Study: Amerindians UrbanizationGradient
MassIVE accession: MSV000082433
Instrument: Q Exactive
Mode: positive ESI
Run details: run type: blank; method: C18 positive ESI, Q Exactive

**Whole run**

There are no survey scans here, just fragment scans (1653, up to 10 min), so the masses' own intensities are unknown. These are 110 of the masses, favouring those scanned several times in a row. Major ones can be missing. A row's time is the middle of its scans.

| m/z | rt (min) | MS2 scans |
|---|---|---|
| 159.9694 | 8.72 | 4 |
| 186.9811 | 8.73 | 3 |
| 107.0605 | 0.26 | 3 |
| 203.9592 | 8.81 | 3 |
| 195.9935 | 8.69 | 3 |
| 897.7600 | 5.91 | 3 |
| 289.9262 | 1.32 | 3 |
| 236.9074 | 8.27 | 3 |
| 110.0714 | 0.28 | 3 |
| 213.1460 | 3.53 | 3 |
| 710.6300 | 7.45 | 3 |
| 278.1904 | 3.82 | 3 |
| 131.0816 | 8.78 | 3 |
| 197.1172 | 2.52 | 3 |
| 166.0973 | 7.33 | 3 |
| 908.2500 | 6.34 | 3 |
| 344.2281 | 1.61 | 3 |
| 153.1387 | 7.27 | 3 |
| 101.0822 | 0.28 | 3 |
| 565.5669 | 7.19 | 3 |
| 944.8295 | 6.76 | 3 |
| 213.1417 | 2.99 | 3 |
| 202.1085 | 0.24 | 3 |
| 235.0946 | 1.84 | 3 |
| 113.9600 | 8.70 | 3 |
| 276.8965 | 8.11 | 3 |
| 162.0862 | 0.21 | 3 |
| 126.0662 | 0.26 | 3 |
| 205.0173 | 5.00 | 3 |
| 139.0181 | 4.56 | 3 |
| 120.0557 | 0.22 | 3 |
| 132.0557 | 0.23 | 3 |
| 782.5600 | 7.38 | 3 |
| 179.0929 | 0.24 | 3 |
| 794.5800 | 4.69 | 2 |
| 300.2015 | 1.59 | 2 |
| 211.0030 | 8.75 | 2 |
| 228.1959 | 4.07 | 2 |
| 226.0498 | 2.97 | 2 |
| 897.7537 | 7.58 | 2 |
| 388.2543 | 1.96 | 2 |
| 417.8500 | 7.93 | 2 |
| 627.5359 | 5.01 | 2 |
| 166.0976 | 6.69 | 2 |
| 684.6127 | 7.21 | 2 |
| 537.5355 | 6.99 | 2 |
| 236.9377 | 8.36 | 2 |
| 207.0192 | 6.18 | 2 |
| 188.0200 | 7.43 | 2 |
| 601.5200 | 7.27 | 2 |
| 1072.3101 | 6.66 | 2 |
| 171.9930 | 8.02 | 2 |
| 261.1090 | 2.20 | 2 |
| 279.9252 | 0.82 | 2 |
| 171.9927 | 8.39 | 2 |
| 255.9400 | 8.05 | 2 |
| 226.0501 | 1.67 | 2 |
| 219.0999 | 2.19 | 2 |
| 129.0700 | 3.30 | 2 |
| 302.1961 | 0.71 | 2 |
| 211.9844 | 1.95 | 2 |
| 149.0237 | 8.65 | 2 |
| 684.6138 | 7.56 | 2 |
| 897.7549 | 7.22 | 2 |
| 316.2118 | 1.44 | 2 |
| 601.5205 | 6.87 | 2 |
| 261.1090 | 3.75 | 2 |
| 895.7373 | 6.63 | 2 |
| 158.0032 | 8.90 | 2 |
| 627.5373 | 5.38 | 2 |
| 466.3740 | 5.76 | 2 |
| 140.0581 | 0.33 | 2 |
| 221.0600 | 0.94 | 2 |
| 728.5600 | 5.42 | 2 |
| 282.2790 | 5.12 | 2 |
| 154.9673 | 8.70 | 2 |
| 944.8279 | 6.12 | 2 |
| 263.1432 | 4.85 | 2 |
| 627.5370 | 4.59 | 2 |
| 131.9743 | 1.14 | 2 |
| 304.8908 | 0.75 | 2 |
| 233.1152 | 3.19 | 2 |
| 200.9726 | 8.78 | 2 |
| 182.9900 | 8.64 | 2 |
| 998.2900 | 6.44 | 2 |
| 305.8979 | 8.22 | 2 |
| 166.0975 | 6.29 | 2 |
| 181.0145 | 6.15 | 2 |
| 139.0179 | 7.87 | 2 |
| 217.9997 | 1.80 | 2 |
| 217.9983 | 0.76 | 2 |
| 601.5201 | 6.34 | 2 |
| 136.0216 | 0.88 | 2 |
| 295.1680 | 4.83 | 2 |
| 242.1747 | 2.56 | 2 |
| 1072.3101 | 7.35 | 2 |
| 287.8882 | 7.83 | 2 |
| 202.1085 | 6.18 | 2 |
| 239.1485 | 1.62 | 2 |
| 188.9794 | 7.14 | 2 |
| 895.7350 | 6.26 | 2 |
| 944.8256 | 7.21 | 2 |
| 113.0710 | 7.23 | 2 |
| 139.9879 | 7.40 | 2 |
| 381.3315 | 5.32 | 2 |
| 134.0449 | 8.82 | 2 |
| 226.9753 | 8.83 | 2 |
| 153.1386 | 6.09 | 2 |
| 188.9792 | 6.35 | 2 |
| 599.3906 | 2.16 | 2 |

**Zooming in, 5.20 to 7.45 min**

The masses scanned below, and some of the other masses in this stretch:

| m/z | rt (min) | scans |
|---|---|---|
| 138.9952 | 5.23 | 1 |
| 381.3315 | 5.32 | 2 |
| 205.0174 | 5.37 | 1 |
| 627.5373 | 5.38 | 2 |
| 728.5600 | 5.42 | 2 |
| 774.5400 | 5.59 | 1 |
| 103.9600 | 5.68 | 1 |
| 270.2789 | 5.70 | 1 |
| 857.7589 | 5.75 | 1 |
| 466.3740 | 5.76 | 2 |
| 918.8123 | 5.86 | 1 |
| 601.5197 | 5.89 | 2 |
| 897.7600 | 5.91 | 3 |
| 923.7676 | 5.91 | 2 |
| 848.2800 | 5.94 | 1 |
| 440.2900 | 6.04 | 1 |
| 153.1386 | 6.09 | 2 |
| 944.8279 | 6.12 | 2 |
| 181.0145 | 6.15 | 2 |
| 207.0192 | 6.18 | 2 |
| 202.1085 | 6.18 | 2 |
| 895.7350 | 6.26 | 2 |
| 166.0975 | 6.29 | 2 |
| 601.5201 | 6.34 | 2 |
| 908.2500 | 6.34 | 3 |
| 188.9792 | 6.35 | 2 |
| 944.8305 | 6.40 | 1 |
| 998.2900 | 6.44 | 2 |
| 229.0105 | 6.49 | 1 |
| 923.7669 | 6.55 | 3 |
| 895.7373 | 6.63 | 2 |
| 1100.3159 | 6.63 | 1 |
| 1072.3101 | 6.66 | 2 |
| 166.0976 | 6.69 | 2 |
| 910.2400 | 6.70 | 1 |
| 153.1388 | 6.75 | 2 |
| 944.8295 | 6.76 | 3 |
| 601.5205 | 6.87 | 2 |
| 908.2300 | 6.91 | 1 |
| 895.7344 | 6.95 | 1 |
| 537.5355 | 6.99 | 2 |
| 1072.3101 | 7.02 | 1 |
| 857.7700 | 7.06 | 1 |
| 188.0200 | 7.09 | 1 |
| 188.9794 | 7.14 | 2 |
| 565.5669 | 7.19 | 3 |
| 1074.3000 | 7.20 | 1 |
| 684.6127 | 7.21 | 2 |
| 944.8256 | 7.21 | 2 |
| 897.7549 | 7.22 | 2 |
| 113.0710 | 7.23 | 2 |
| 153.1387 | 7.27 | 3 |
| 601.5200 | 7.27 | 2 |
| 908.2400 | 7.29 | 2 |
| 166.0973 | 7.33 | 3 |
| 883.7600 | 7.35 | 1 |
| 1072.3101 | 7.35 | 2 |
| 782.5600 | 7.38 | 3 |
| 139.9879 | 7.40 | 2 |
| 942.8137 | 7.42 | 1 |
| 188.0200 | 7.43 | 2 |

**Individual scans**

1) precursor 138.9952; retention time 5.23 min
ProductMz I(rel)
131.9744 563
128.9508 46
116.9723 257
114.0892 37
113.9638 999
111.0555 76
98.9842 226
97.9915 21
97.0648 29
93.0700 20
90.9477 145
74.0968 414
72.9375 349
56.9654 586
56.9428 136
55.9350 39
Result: Reads as inorganic or metal-containing ion. (p = 0.80)

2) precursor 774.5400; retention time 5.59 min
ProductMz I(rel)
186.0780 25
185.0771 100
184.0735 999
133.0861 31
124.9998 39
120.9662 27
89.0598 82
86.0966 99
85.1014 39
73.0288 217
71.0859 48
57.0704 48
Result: Tentative composition C45H77NO7P+. (p = 0.87). Likely class: Glycerophospholipids. This scan alone may not settle the call.
Peaks: 184.0735 = C5H15NO4P+; 86.0966 = C5H12N+; 73.0288 = C3H5O2+; 71.0859 = C5H11+; 57.0704 = C4H9+

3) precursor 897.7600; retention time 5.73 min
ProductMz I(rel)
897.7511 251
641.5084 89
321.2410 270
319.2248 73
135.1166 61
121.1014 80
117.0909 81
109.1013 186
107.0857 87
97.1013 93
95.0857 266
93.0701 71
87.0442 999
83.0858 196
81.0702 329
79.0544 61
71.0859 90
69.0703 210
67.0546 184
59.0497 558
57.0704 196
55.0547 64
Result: Tentative composition C55H102NaO7+.
Peaks: 897.7511 = C55H102NaO7+ (precursor); 641.5084 = C39H70NaO5+; 319.2248 = C18H32NaO3+; 135.1166 = C10H15+; 121.1014 = C9H13+; 117.0909 = C6H13O2+; 109.1013 = C8H13+; 107.0857 = C8H11+; 97.1013 = C7H13+; 95.0857 = C7H11+; 93.0701 = C7H9+; 87.0442 = C4H7O2+; 83.0858 = C6H11+; 81.0702 = C6H9+; 79.0544 = C6H7+; 71.0859 = C5H11+; 69.0703 = C5H9+; 67.0546 = C5H7+; 59.0497 = C3H7O+; 57.0704 = C4H9+; 55.0547 = C4H7+

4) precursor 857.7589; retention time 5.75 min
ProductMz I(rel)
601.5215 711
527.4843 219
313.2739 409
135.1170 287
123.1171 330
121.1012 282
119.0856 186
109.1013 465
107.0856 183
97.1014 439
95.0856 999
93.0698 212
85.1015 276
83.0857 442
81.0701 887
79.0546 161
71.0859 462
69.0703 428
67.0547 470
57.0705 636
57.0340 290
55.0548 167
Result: C55H101O6+; most likely C55H100O6 as [M+H]+. No structure assigned. (p = 0.82).
Peaks: 601.5215 = C39H69O4+; 527.4843 = C36H63O2+; 313.2739 = C19H37O3+; 135.1170 = C10H15+; 123.1171 = C9H15+; 121.1012 = C9H13+; 119.0856 = C9H11+; 109.1013 = C8H13+; 107.0856 = C8H11+; 97.1014 = C7H13+; 95.0856 = C7H11+; 93.0698 = C7H9+; 85.1015 = C6H13+; 83.0857 = C6H11+; 81.0701 = C6H9+; 79.0546 = C6H7+; 71.0859 = C5H11+; 69.0703 = C5H9+; 67.0547 = C5H7+; 57.0705 = C4H9+; 57.0340 = C3H5O+; 55.0548 = C4H7+

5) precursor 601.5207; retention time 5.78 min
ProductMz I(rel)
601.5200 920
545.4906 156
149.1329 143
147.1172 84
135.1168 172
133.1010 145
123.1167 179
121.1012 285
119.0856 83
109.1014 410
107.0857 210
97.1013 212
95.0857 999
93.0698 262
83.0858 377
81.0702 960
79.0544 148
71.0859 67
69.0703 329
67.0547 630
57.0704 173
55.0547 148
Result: C39H69O4+; most likely C39H70O5 as [M+H-H2O]+. No structure assigned. (p = 0.90). Likely class: Glycerolipids.
Peaks: 601.5200 = C39H69O4+ (precursor); 545.4906 = C36H65O3+ loss of C3H4O; 149.1329 = C11H17+; 147.1172 = C11H15+; 135.1168 = C10H15+; 133.1010 = C10H13+; 123.1167 = C9H15+; 121.1012 = C9H13+; 119.0856 = C9H11+; 109.1014 = C8H13+; 107.0857 = C8H11+; 97.1013 = C7H13+; 95.0857 = C7H11+; 93.0698 = C7H9+; 83.0858 = C6H11+; 81.0702 = C6H9+; 79.0544 = C6H7+; 71.0859 = C5H11+; 69.0703 = C5H9+; 67.0547 = C5H7+; 57.0704 = C4H9+; 55.0547 = C4H7+

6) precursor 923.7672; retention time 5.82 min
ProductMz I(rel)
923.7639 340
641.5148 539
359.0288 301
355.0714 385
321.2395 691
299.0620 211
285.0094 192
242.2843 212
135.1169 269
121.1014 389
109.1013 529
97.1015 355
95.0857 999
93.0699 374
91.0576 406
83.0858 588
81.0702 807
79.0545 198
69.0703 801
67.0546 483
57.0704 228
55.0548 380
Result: Tentative composition C57H104NaO7+.
Peaks: 923.7639 = C57H104NaO7+ (precursor); 321.2395 = C18H34NaO3+; 135.1169 = C10H15+; 121.1014 = C9H13+; 109.1013 = C8H13+; 97.1015 = C7H13+; 95.0857 = C7H11+; 93.0699 = C7H9+; 83.0858 = C6H11+; 81.0702 = C6H9+; 79.0545 = C6H7+; 69.0703 = C5H9+; 67.0546 = C5H7+; 57.0704 = C4H9+; 55.0548 = C4H7+

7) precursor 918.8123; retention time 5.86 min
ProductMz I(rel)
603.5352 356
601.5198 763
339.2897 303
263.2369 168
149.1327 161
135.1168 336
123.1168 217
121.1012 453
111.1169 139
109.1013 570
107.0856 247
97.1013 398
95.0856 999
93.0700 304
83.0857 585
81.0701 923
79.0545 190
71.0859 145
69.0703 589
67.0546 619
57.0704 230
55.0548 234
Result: Tentative composition C57H108NO7+.
Peaks: 603.5352 = C39H71O4+; 601.5198 = C39H69O4+; 339.2897 = C21H39O3+; 263.2369 = C18H31O+; 149.1327 = C11H17+; 135.1168 = C10H15+; 123.1168 = C9H15+; 121.1012 = C9H13+; 111.1169 = C8H15+; 109.1013 = C8H13+; 107.0856 = C8H11+; 97.1013 = C7H13+; 95.0856 = C7H11+; 93.0700 = C7H9+; 83.0857 = C6H11+; 81.0701 = C6H9+; 79.0545 = C6H7+; 71.0859 = C5H11+; 69.0703 = C5H9+; 67.0546 = C5H7+; 57.0704 = C4H9+; 55.0548 = C4H7+

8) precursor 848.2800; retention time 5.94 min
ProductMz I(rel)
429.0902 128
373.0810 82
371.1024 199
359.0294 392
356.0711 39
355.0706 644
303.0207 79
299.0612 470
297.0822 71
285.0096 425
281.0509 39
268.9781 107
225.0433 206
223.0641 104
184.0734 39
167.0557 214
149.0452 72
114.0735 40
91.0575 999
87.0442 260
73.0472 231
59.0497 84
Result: Reads as siloxane background ion. (p = 0.95)

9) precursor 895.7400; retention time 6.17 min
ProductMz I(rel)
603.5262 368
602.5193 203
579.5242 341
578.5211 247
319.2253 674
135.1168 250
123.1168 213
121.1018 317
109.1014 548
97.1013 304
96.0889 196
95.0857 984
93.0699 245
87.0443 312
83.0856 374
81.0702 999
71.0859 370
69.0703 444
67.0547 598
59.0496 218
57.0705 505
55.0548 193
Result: Tentative composition C55H100NaO7+.
Peaks: 135.1168 = C10H15+; 123.1168 = C9H15+; 121.1018 = C9H13+; 109.1014 = C8H13+; 97.1013 = C7H13+; 95.0857 = C7H11+; 93.0699 = C7H9+; 87.0443 = C4H7O2+; 83.0856 = C6H11+; 81.0702 = C6H9+; 71.0859 = C5H11+; 69.0703 = C5H9+; 67.0547 = C5H7+; 59.0496 = C3H7O+; 57.0705 = C4H9+; 55.0548 = C4H7+

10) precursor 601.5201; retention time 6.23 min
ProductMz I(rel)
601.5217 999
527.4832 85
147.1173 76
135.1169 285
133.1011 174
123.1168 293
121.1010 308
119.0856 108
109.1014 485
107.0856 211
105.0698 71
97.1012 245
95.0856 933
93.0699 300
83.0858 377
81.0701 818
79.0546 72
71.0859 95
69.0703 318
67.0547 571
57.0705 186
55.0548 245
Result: C39H69O4+; most likely C39H70O5 as [M+H-H2O]+. No structure assigned. (p = 0.89). Likely class: Glycerolipids.
Peaks: 601.5217 = C39H69O4+ (precursor); 527.4832 = C36H63O2+ loss of C3H6O2; 147.1173 = C11H15+; 135.1169 = C10H15+; 133.1011 = C10H13+; 123.1168 = C9H15+; 121.1010 = C9H13+; 119.0856 = C9H11+; 109.1014 = C8H13+; 107.0856 = C8H11+; 105.0698 = C8H9+; 97.1012 = C7H13+; 95.0856 = C7H11+; 93.0699 = C7H9+; 83.0858 = C6H11+; 81.0701 = C6H9+; 79.0546 = C6H7+; 71.0859 = C5H11+; 69.0703 = C5H9+; 67.0547 = C5H7+; 57.0705 = C4H9+; 55.0548 = C4H7+

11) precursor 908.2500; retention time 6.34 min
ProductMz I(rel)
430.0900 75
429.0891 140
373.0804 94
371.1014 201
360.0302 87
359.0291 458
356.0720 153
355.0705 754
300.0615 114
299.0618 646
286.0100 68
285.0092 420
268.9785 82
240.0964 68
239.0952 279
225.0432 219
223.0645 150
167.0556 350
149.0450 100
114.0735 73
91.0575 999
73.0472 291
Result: Reads as siloxane background ion. (p = 0.95)

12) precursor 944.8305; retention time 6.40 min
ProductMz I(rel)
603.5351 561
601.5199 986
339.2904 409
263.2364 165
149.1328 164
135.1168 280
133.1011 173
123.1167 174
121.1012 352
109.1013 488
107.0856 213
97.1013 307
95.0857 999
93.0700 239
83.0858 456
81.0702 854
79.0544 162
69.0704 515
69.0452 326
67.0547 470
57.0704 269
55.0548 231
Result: Small ions: 149.1328 C11H17+, 135.1168 C10H15+, 133.1011 C10H13+, 123.1167 C9H15+, 121.1012 C9H13+, 109.1013 C8H13+, 107.0856 C8H11+, 97.1013 C7H13+, 95.0857 C7H11+, 93.0700 C7H9+, 83.0858 C6H11+, 81.0702 C6H9+, 79.0544 C6H7+, 69.0704 C5H9+, 69.0452 C3H5N2+, 67.0547 C5H7+, 57.0704 C4H9+, 55.0548 C4H7+.

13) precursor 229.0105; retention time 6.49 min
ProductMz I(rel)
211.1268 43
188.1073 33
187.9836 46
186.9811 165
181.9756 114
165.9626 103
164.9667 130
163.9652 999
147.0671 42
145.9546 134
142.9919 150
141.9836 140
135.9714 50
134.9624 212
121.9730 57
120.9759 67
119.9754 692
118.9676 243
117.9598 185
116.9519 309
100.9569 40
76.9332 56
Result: Reads as inorganic or metal-containing ion. (p = 0.80)

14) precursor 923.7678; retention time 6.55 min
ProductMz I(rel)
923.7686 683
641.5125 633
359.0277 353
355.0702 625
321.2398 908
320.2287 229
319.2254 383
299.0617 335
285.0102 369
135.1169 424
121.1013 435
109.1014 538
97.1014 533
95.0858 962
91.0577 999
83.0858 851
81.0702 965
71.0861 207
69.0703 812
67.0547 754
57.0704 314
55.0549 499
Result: Tentative composition C57H104NaO7+. Another ion of the same compound would help confirm this. (p = 0.79).
Peaks: 923.7686 = C57H104NaO7+ (precursor); 321.2398 = C18H34NaO3+; 135.1169 = C10H15+; 121.1013 = C9H13+; 109.1014 = C8H13+; 97.1014 = C7H13+; 95.0858 = C7H11+; 83.0858 = C6H11+; 81.0702 = C6H9+; 71.0861 = C5H11+; 69.0703 = C5H9+; 67.0547 = C5H7+; 57.0704 = C4H9+; 55.0549 = C4H7+

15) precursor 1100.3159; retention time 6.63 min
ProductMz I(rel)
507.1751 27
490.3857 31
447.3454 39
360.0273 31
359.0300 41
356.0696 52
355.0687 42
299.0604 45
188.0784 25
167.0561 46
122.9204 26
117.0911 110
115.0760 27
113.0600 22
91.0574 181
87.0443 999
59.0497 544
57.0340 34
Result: Small ions: 87.0443 C4H7O2+, 59.0497 C3H7O+.

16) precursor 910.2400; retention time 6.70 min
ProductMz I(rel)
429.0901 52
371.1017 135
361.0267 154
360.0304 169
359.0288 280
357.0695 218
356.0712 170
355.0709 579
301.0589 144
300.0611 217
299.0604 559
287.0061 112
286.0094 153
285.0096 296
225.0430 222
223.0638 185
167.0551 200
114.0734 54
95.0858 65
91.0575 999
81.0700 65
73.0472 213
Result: Reads as siloxane background ion. (p = 0.95)

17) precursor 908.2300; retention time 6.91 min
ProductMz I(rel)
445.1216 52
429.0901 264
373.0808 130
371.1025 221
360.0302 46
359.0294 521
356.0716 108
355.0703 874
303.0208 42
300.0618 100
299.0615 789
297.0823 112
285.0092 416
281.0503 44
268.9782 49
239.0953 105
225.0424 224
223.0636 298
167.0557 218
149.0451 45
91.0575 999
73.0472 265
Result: Reads as siloxane background ion. (p = 0.95)

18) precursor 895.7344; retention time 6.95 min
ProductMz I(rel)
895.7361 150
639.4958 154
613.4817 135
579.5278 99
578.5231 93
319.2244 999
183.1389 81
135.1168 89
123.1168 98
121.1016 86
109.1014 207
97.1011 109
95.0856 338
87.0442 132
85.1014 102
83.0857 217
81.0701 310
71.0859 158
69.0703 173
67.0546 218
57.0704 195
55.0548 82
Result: Tentative composition C55H100NaO7+.
Peaks: 895.7361 = C55H100NaO7+ (precursor); 639.4958 = C39H68NaO5+; 319.2244 = C18H32NaO3+; 183.1389 = C11H19O2+; 135.1168 = C10H15+; 123.1168 = C9H15+; 121.1016 = C9H13+; 109.1014 = C8H13+; 97.1011 = C7H13+; 95.0856 = C7H11+; 87.0442 = C4H7O2+; 85.1014 = C6H13+; 83.0857 = C6H11+; 81.0701 = C6H9+; 71.0859 = C5H11+; 69.0703 = C5H9+; 67.0546 = C5H7+; 57.0704 = C4H9+; 55.0548 = C4H7+

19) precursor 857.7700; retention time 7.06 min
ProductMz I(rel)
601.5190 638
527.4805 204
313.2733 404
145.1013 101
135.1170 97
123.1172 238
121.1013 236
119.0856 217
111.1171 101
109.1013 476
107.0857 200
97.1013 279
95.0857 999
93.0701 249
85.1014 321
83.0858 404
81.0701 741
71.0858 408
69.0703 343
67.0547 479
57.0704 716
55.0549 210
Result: Small ions: 145.1013 C11H13+, 135.1170 C10H15+, 123.1172 C9H15+, 121.1013 C9H13+, 119.0856 C9H11+, 111.1171 C8H15+, 109.1013 C8H13+, 107.0857 C8H11+, 97.1013 C7H13+, 95.0857 C7H11+, 93.0701 C7H9+, 85.1014 C6H13+, 83.0858 C6H11+, 81.0701 C6H9+, 71.0858 C5H11+, 69.0703 C5H9+, 67.0547 C5H7+, 57.0704 C4H9+, 55.0549 C4H7+.

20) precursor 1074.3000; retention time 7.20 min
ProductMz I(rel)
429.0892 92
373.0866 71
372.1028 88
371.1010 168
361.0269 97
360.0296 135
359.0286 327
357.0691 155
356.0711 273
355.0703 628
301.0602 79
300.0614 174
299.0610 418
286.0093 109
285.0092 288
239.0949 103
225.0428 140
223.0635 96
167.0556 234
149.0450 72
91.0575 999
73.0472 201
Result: Reads as siloxane background ion. (p = 0.95)

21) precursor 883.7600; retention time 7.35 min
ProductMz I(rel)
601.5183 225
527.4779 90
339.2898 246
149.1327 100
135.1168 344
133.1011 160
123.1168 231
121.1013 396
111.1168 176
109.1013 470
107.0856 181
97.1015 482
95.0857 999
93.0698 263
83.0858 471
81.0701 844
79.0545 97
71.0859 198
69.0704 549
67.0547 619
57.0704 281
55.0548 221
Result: Tentative composition C55H102NaO6+.

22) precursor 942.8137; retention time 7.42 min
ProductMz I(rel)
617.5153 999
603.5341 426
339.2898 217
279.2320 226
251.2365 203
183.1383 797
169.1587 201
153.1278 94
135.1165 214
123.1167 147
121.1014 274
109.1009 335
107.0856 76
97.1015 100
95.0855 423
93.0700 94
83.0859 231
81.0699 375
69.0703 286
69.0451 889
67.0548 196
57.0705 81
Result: Small ions: 135.1165 C10H15+, 123.1167 C9H15+, 121.1014 C9H13+, 109.1009 C8H13+, 107.0856 C8H11+, 97.1015 C7H13+, 95.0855 C7H11+, 93.0700 C7H9+, 83.0859 C6H11+, 81.0699 C6H9+, 69.0703 C5H9+, 69.0451 C3H5N2+, 67.0548 C5H7+, 57.0705 C4H9+.

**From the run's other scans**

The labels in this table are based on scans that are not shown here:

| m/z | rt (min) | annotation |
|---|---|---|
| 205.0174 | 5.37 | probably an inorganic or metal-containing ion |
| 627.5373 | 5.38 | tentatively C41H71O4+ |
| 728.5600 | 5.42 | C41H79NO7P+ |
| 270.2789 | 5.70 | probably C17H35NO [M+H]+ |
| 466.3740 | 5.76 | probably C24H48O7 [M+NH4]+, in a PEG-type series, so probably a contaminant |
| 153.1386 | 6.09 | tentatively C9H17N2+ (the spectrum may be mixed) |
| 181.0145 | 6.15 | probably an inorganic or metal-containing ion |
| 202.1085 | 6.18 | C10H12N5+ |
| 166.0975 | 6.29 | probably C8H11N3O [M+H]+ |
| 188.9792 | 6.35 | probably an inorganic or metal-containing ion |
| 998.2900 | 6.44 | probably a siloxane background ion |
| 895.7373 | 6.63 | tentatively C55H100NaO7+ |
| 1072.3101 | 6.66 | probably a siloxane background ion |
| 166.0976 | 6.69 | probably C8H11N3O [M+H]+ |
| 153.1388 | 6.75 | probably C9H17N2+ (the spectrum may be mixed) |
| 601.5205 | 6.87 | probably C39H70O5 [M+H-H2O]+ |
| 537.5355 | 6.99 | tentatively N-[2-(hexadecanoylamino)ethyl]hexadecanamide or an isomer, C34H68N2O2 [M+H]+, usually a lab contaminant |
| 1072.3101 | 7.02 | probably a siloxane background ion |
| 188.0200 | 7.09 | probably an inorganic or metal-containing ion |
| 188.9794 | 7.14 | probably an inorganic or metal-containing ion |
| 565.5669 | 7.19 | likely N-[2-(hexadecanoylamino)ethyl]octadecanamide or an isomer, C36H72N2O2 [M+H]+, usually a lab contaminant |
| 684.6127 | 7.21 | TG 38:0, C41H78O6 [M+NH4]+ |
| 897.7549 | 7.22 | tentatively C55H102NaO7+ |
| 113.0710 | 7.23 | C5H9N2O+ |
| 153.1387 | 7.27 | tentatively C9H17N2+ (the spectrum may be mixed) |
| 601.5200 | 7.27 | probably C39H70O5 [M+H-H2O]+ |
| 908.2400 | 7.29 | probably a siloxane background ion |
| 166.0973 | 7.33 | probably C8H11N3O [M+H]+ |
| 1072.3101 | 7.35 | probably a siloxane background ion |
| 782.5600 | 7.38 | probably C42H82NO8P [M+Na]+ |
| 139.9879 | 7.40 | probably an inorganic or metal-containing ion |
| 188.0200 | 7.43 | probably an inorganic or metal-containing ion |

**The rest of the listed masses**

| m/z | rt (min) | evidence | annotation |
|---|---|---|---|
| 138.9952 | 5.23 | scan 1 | probably an inorganic or metal-containing ion |
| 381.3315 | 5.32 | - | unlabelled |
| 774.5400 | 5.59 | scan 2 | tentatively C45H77NO7P+ |
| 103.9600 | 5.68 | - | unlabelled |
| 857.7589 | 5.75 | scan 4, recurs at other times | probably C55H100O6 [M+H]+ (perhaps background, or a peak's tail) |
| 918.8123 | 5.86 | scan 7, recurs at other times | tentatively C57H108NO7+ (perhaps background, or a peak's tail) |
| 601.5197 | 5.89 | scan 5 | probably C39H70O5 [M+H-H2O]+ |
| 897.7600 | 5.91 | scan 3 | tentatively C55H102NaO7+ |
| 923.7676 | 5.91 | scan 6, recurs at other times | tentatively C57H104NaO7+ (perhaps background, or a peak's tail) |
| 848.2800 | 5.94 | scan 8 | probably a siloxane background ion |
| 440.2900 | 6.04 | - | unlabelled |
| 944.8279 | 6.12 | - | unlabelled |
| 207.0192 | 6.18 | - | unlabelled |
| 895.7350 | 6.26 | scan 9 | tentatively C55H100NaO7+ |
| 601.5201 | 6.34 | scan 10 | probably C39H70O5 [M+H-H2O]+ |
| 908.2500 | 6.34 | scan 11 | probably a siloxane background ion |
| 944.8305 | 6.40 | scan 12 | unlabelled |
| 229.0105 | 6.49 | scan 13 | probably an inorganic or metal-containing ion |
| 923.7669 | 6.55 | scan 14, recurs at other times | tentatively C57H104NaO7+ (perhaps background, or a peak's tail) |
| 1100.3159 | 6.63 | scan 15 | unlabelled |
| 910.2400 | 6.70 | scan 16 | probably a siloxane background ion |
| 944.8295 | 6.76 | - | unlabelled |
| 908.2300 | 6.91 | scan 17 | probably a siloxane background ion |
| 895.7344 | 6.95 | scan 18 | tentatively C55H100NaO7+ |
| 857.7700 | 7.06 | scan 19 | unlabelled |
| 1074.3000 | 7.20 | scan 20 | probably a siloxane background ion |
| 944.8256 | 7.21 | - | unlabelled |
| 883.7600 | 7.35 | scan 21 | perhaps an isotope peak of C55H102NaO6+ |
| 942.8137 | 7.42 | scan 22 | unlabelled |